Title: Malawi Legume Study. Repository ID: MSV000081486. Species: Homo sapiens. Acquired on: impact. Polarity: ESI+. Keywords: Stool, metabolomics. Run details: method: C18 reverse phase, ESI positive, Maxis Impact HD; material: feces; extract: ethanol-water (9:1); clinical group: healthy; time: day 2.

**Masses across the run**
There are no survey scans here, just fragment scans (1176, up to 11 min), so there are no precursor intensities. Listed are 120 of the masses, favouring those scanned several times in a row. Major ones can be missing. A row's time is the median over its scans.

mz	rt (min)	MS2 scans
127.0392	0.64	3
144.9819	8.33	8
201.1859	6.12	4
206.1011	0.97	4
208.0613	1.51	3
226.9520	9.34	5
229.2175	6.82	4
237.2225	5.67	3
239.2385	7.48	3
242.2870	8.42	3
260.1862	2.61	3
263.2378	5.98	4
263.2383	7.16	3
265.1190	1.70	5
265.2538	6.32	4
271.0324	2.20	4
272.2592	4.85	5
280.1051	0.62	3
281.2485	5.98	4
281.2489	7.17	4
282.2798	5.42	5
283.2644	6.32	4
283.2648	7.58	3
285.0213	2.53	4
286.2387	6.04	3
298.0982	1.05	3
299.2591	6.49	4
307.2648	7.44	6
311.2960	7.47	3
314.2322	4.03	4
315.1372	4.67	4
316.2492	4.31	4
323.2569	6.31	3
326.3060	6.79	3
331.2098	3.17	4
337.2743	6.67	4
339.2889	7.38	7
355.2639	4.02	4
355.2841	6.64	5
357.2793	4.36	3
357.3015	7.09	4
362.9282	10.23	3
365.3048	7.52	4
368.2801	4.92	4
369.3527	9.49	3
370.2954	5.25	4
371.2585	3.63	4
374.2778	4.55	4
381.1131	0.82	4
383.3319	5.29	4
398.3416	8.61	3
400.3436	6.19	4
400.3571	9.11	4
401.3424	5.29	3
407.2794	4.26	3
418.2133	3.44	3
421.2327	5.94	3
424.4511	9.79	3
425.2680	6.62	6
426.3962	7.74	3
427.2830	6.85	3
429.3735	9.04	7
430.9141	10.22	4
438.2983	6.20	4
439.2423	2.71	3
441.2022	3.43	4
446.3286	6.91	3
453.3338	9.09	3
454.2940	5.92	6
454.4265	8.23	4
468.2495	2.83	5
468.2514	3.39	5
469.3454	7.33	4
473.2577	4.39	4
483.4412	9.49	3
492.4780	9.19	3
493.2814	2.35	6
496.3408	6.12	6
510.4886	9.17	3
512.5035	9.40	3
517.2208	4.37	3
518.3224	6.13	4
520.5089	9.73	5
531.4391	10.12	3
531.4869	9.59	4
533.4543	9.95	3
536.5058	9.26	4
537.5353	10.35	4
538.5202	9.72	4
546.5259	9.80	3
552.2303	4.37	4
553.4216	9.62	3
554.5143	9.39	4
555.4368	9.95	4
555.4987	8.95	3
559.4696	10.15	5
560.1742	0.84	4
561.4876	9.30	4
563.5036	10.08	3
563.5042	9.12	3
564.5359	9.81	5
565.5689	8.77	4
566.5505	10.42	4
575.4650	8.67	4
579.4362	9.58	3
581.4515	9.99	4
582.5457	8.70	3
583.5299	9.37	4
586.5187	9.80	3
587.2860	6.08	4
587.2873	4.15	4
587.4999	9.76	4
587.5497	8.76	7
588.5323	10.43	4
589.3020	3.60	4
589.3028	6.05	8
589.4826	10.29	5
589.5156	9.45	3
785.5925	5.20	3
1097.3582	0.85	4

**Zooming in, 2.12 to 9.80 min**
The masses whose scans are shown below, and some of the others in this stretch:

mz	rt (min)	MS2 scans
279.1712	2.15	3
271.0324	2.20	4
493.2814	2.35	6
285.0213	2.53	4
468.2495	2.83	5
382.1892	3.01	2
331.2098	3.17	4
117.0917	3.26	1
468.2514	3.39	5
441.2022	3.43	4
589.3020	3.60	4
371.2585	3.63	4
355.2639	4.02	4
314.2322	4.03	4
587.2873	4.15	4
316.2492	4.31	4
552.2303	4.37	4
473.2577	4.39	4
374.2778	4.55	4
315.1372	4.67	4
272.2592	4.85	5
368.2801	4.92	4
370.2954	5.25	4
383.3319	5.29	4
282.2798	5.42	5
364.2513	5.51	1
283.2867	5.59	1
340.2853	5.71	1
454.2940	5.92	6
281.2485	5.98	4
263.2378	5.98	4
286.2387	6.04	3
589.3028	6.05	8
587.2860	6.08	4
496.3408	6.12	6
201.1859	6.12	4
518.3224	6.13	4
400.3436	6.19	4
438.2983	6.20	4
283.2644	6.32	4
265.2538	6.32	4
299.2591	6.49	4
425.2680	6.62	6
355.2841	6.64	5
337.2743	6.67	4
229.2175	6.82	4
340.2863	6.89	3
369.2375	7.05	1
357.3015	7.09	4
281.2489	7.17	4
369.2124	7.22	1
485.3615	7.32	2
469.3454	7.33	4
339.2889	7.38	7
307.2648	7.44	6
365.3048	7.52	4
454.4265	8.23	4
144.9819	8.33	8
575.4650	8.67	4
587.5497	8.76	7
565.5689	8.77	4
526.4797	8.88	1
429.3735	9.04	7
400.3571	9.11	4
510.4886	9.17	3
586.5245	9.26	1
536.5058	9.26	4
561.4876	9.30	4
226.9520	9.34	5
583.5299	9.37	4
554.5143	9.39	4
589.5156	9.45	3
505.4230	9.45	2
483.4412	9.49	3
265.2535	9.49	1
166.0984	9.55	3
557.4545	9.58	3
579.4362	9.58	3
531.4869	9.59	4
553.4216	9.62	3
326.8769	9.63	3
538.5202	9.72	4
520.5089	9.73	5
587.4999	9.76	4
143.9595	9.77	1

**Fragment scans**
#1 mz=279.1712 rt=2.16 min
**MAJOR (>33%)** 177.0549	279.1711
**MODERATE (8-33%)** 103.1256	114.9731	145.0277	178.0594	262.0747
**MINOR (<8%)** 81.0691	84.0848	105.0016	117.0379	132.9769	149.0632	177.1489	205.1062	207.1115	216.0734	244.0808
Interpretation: Ion C15H23N2O3+, likely [M+H]+ of C15H22N2O3; structure open. Confidence 0.85. Likely class: Cinnamic acids and derivatives.
Chance of each structure for C15H22N2O3 [M+H]+:
- Feruloylcadaverine, COc1cc(C=CC(=O)NCCCCCN)ccc1O 35%
- CNCCCCNC(=O)C=Cc1ccc(O)c(OC)c1 (in silico) 6%
- COc1ccc(C=CC(=O)NCCCCCN)cc1O (in silico) 3%
- none of these 56%
Peak assignments:
- 279.1711 precursor
- 177.0549 C10H9O3+
- 81.0691 C6H9+

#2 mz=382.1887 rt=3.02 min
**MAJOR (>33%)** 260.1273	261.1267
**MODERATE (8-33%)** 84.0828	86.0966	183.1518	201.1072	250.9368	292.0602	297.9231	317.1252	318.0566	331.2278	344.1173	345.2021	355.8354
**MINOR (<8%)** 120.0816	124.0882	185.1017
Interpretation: Fragments with one fitting formula: 120.0816 C8H10N+, 86.0966 C5H12N+. Formula: undetermined. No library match.

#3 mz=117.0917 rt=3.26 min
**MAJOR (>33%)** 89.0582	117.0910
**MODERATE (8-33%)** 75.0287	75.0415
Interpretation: Ion C6H13O2+, likely [M+H]+ of C6H12O2; structure open.

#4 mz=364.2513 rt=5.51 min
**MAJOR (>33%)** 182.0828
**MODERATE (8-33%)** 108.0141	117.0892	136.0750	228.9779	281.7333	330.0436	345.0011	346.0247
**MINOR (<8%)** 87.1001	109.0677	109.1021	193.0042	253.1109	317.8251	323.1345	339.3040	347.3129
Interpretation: Ion formula probably C21H34NO4+. Confidence 0.74.
Peak assignments:
- 182.0828 C9H12NO3+
- 109.1021 C8H13+

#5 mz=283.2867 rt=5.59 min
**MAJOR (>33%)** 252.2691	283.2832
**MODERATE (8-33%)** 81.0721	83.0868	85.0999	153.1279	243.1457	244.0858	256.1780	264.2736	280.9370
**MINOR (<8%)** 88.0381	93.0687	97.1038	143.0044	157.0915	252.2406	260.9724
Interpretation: Fragments with one fitting formula: 83.0868 C6H11+. Formula: undetermined. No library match.

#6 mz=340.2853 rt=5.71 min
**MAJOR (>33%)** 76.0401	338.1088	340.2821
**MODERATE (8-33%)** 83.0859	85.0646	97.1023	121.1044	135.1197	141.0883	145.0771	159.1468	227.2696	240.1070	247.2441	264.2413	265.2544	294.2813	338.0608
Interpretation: The ion is C20H38NO3+.

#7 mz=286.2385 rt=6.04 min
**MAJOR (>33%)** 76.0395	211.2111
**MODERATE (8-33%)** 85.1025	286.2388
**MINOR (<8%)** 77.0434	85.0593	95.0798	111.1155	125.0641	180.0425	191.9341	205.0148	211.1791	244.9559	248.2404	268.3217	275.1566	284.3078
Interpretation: Likely Gly-C14:0, CCCCCCCCCCCCCC(=O)NCC(=O)O or a close isomer (C16H31NO3, [M+H]+). Confidence 0.76. Likely class: Carboxylic acids and derivatives.
Chance of each structure for C16H31NO3 [M+H]+:
- Gly-C14:0, CCCCCCCCCCCCCC(=O)NCC(=O)O 36%
- none of these 64%
Peak assignments:
- 286.2388 precursor
- 85.1025 C6H13+
- 76.0395 C2H6NO2+

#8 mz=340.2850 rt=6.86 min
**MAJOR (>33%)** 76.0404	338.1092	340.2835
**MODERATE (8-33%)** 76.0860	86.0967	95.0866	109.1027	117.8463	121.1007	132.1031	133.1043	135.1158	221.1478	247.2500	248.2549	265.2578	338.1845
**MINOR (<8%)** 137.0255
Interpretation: A weak lead: FA 18:1 amide of glycine, C20H37NO3, [M+H]+. Confidence 0.56.
Peak assignments:
- 340.2835 precursor
- 132.1031 C6H14NO2+
- 121.1007 C9H13+
- 109.1027 C8H13+
- 95.0866 C7H11+
- 86.0967 C5H12N+
- 76.0404 C2H6NO2+

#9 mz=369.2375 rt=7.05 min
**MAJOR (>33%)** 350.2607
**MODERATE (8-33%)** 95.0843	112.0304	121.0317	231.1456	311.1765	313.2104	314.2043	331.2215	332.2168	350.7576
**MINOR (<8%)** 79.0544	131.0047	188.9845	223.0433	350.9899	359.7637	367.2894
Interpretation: Fragments with one fitting formula: 79.0544 C6H7+. Formula: undetermined. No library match.

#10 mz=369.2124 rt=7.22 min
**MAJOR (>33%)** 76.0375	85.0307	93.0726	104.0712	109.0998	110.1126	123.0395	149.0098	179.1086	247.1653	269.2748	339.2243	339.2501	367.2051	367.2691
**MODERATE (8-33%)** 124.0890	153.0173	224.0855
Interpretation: Fragments with one fitting formula: 104.0712 C4H10NO2+. Formula: undetermined. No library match.

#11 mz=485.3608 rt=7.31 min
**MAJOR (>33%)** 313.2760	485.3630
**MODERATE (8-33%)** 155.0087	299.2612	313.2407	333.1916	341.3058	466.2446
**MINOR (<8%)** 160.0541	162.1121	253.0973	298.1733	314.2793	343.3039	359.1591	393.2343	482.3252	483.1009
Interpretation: Ion formula probably C31H49O4+. This scan alone may not settle the call.

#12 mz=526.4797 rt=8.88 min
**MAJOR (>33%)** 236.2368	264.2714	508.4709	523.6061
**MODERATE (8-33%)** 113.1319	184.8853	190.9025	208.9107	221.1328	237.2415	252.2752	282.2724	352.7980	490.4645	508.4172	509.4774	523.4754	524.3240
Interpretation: Mass differences fit H2O to 508.4709. Fragments with one fitting formula: 113.1319 C8H17+. Formula: undetermined. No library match.

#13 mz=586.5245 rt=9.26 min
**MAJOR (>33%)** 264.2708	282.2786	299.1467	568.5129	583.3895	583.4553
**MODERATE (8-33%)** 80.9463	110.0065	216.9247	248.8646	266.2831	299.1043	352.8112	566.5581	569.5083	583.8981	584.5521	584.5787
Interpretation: Ion formula probably C38H68NO3+. This scan alone may not settle the call. Some main peaks are unassigned, so the spectrum may be mixed.

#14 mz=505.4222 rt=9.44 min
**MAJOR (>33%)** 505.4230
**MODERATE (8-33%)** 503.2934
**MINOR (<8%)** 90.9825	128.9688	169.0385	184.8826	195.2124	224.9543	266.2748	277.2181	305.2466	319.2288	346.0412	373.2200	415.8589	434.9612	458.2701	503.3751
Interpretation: Ion formula probably C30H58NaO4+. This ion alone may not settle the call.

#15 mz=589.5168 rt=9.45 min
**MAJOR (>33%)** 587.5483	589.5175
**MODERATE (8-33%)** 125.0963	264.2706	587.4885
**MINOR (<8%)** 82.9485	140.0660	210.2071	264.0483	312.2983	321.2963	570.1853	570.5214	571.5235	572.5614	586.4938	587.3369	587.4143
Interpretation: Ion formula probably C36H70NaO4+. This scan alone may not settle the call.

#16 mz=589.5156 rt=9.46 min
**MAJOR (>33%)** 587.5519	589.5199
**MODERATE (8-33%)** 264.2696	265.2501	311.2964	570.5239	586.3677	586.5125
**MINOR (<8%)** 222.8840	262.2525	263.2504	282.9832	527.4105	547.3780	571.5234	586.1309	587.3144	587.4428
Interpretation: Ion formula probably C36H70NaO4+. This scan alone may not settle the call.

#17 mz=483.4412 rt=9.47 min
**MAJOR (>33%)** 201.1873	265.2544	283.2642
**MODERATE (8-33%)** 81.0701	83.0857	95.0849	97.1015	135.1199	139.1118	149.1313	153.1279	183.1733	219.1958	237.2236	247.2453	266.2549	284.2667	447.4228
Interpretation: Tentatively 12-dodecanoyloxyoctadecanoic acid, CCCCCCCCCCCC(=O)OC(CCCCCC)CCCCCCCCCCC(=O)O or a related isomer (C30H58O4, [M+H]+). Confidence 0.52. Likely class: Fatty Acyls.
Chance of each structure for C30H58O4 [M+H]+:
- FAHFA 30:0, CCCCCCCCCCCC(=O)OC(CCCCCCCCC)CCCCCCCC(=O)O 10%
- 12-dodecanoyloxyoctadecanoic acid, CCCCCCCCCCCC(=O)OC(CCCCCC)CCCCCCCCCCC(=O)O 10%
- 10-dodecanoyloxyoctadecanoic acid, CCCCCCCCCCCC(=O)OC(CCCCCCCC)CCCCCCCCC(=O)O 4%
- none of these 76%
Peak assignments:
- 447.4228 C30H55O2+ loss of 2 H2O
- 283.2642 C18H35O2+
- 265.2544 C18H33O+
- 237.2236 C16H29O+
- 219.1958 C12H27O3+
- 201.1873 C12H25O2+
- 153.1279 C10H17O+
- 139.1118 C9H15O+
- 97.1015 C7H13+
- 95.0849 C7H11+
- 83.0857 C6H11+
- 81.0701 C6H9+

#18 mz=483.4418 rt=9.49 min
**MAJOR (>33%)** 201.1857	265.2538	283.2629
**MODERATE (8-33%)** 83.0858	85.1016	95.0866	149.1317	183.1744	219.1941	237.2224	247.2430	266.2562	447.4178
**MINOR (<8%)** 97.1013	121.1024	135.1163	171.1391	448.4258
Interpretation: Tentatively 12-dodecanoyloxyoctadecanoic acid, CCCCCCCCCCCC(=O)OC(CCCCCC)CCCCCCCCCCC(=O)O or a related isomer (C30H58O4, [M+H]+). Confidence 0.52. Likely class: Fatty Acyls.
Chance of each structure for C30H58O4 [M+H]+:
- FAHFA 30:0, CCCCCCCCCCCC(=O)OC(CCCCCCCCC)CCCCCCCC(=O)O 10%
- 12-dodecanoyloxyoctadecanoic acid, CCCCCCCCCCCC(=O)OC(CCCCCC)CCCCCCCCCCC(=O)O 10%
- 10-dodecanoyloxyoctadecanoic acid, CCCCCCCCCCCC(=O)OC(CCCCCCCC)CCCCCCCCC(=O)O 4%
- none of these 76%
Peak assignments:
- 283.2629 C18H35O2+
- 265.2538 C18H33O+
- 247.2430 C18H31+
- 237.2224 C16H29O+
- 201.1857 C12H25O2+
- 183.1744 C12H23O+
- 171.1391 C10H19O2+
- 135.1163 C10H15+
- 121.1024 C9H13+
- 97.1013 C7H13+
- 95.0866 C7H11+
- 85.1016 C6H13+
- 83.0858 C6H11+

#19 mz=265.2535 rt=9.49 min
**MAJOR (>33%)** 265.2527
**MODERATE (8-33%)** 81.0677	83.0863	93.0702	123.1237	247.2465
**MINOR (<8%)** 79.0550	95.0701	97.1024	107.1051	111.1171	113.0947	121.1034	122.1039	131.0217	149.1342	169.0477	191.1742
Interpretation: The ion is C18H33O+.

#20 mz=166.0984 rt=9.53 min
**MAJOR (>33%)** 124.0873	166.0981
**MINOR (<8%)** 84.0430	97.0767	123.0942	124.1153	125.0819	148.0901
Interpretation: Ion C8H12N3O+, likely [M+H]+ of C8H11N3O; structure open. This scan alone may not settle the call. Confidence 0.77.
Chance of each structure for C8H11N3O [M+H]+:
- N-(2,5-dimethylpyrimidin-4-yl)acetamide, CC(=O)Nc1nc(C)ncc1C (in silico) 7%
- CC(=O)Nc1cnc(C)nc1C (in silico) 3%
- CC(=O)Nc1nc(C)cnc1C (in silico) 3%
- none of these 87%
Peak assignments:
- 166.0981 precursor
- 124.0873 C6H10N3+ loss of C2H2O
- 97.0767 C5H9N2+ loss of C3H3NO

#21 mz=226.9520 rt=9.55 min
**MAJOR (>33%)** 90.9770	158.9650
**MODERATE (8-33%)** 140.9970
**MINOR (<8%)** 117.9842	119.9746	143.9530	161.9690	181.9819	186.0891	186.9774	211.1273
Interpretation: Reads as salt cluster ion. Confidence 0.80.

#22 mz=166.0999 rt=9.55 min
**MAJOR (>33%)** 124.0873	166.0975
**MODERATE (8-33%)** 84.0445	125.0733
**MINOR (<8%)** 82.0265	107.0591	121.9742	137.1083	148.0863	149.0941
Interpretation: Ion C8H12N3O+, likely [M+H]+ of C8H11N3O; structure open. Confidence 0.81.
Chance of each structure for C8H11N3O [M+H]+:
- CC(=O)Nc1ccc(C)c(N)n1 (in silico) 8%
- N-(2,4-diaminophenyl)acetamide, CC(=O)Nc1ccc(N)cc1N 8%
- CC(=O)Nc1nc(N)ccc1C (in silico) 4%
- CC(=O)Nc1cc(C)cc(N)n1 (in silico) 4%
- none of these 76%
Peak assignments:
- 166.0975 precursor
- 148.0863 C8H10N3+ loss of H2O
- 124.0873 C6H10N3+ loss of C2H2O
- 84.0445 C4H6NO+ loss of C4H6N2

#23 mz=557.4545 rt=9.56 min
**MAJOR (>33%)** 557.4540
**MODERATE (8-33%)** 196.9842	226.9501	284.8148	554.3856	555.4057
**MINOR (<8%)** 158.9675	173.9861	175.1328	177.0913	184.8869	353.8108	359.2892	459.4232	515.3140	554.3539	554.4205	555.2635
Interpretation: Ion formula probably C34H62NaO4+. This ion alone may not settle the call.

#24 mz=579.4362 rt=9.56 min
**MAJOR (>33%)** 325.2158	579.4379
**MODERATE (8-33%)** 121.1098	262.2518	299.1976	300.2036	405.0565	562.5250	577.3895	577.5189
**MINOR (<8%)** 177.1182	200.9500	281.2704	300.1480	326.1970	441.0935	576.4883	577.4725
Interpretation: Ion formula probably C36H60NaO4+. This scan alone may not settle the call.

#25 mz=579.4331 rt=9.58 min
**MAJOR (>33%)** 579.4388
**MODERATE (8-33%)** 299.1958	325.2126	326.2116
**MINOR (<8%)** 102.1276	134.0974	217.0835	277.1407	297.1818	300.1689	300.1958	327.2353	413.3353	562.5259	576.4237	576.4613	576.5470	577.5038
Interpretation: Fragments with one fitting formula: 134.0974 C9H12N+, 102.1276 C6H16N+. Formula: undetermined. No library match.

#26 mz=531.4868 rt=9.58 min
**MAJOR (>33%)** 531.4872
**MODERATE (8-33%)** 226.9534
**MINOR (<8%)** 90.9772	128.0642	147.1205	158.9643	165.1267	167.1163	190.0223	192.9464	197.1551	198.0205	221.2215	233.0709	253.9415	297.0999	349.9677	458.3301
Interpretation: Ion formula probably C32H64N2NaO2+. This ion alone may not settle the call.

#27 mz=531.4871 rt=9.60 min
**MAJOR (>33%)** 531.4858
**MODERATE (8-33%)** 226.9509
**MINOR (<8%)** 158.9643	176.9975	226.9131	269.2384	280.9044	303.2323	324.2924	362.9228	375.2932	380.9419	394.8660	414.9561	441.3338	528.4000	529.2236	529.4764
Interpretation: The ion is C32H64N2NaO2+. This ion alone may not settle the call.

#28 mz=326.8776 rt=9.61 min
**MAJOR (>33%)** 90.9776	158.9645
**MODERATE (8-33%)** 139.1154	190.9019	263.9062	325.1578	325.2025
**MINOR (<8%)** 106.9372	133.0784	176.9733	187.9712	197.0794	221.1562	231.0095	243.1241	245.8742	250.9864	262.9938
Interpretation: Reads as salt cluster ion (C2H6O6Cl2Na4K+). This scan alone may not settle the call. Confidence 0.92.

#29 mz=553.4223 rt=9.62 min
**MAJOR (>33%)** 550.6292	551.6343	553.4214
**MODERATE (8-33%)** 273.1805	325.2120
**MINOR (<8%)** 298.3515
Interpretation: Ion formula probably C34H58NaO4+. This scan alone may not settle the call. Some main peaks are unassigned, so the spectrum may be mixed.

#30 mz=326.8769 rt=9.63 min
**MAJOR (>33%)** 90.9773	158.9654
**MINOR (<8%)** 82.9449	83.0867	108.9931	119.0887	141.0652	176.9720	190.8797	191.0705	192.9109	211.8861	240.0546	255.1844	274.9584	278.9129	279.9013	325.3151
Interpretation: Reads as salt cluster ion (C2H6O6Cl2Na4K+). Confidence 0.94.

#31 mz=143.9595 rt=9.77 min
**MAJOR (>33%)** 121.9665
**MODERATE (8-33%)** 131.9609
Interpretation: Reads as inorganic or metal-containing ion. Confidence 0.80.

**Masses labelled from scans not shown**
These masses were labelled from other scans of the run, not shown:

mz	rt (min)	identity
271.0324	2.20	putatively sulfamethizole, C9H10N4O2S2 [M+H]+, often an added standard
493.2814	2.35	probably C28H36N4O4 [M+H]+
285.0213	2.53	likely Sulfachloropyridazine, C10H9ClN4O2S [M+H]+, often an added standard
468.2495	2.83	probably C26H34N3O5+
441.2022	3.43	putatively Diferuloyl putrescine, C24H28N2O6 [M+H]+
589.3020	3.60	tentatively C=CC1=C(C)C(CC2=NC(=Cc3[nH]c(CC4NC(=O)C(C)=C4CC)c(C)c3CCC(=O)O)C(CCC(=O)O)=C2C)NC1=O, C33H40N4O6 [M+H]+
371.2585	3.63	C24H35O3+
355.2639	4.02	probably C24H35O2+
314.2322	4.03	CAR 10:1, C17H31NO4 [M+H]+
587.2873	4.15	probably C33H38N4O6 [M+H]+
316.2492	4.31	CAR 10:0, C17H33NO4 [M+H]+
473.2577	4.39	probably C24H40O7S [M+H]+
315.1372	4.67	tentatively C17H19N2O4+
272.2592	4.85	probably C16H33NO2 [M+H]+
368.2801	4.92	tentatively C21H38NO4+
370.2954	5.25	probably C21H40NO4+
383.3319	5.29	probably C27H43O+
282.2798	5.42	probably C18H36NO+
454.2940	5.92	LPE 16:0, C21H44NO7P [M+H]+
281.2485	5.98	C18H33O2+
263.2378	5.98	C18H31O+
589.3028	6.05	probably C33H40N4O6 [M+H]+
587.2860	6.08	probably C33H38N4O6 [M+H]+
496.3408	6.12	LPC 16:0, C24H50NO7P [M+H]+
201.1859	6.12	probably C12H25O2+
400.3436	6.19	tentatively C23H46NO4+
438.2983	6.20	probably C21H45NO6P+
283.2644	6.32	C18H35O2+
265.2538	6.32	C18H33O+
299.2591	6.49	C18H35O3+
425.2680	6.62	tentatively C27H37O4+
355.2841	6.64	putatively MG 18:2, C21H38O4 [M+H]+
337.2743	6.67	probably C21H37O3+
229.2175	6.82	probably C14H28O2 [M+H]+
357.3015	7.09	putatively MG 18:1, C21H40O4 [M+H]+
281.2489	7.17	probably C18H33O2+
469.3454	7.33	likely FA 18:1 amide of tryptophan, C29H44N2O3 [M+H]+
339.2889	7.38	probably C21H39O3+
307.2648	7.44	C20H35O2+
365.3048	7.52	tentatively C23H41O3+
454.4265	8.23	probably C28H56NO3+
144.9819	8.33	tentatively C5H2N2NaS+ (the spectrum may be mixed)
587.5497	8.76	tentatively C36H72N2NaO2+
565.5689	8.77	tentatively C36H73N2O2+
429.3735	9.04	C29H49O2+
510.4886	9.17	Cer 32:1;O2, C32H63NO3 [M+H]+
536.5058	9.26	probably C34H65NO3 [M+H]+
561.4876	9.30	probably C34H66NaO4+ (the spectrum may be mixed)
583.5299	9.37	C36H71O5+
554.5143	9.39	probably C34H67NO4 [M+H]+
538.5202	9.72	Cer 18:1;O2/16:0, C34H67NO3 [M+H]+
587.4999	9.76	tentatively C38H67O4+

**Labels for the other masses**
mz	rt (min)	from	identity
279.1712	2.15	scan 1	probably C15H22N2O3 [M+H]+
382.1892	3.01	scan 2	no label
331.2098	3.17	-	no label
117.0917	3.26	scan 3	probably C6H12O2 [M+H]+
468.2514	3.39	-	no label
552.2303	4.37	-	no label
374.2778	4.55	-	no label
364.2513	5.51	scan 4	tentatively C21H34NO4+
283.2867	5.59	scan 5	no label
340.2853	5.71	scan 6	probably C20H38NO3+
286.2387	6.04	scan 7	likely Gly-C14:0 or an isomer, C16H31NO3 [M+H]+
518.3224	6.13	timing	probably [M+Na]+ of the molecule that gives 496.3408 (LPC 16:0)
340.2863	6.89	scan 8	tentatively FA 18:1 amide of glycine, C20H37NO3 [M+H]+
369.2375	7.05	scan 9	no label
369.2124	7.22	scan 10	no label
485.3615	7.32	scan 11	tentatively C31H49O4+
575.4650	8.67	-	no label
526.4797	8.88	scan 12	no label
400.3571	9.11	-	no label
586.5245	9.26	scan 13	tentatively C38H68NO3+ (the spectrum may be mixed)
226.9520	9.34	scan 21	probably a salt cluster ion
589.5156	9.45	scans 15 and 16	tentatively C36H70NaO4+
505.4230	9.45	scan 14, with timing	probably [M+Na]+ of the molecule that gives 483.4412 (tentatively 12-dodecanoyloxyoctadecanoic acid or an isomer)
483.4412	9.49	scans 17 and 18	tentatively 12-dodecanoyloxyoctadecanoic acid or an isomer, C30H58O4 [M+H]+
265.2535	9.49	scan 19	probably C18H33O+
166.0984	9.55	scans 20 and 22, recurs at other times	probably C8H11N3O [M+H]+ (perhaps background, or a peak's tail)
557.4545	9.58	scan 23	tentatively C34H62NaO4+
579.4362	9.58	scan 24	tentatively C36H60NaO4+
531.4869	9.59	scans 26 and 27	tentatively C32H64N2NaO2+
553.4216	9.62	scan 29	tentatively C34H58NaO4+ (the spectrum may be mixed)
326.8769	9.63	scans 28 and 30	probably a salt cluster ion
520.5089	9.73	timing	probably [M+H-H2O]+ of the molecule that gives 538.5202 (Cer 18:1;O2/16:0)
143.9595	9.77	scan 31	probably an inorganic or metal-containing ion

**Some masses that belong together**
- At 6.12 min, 2 masses probably come from one molecule, LPC 16:0 (C24H50NO7P): 496.3408 [M+H]+ and 518.3224 [M+Na]+.
- At 9.49 min, 2 masses probably come from one molecule, tentatively 12-dodecanoyloxyoctadecanoic acid or an isomer (C30H58O4): 483.4412 [M+H]+ and 505.4230 [M+Na]+.
- At 9.72 min, 2 masses probably come from one molecule, Cer 18:1;O2/16:0 (C34H67NO3): 538.5202 [M+H]+ and 520.5089 [M+H-H2O]+.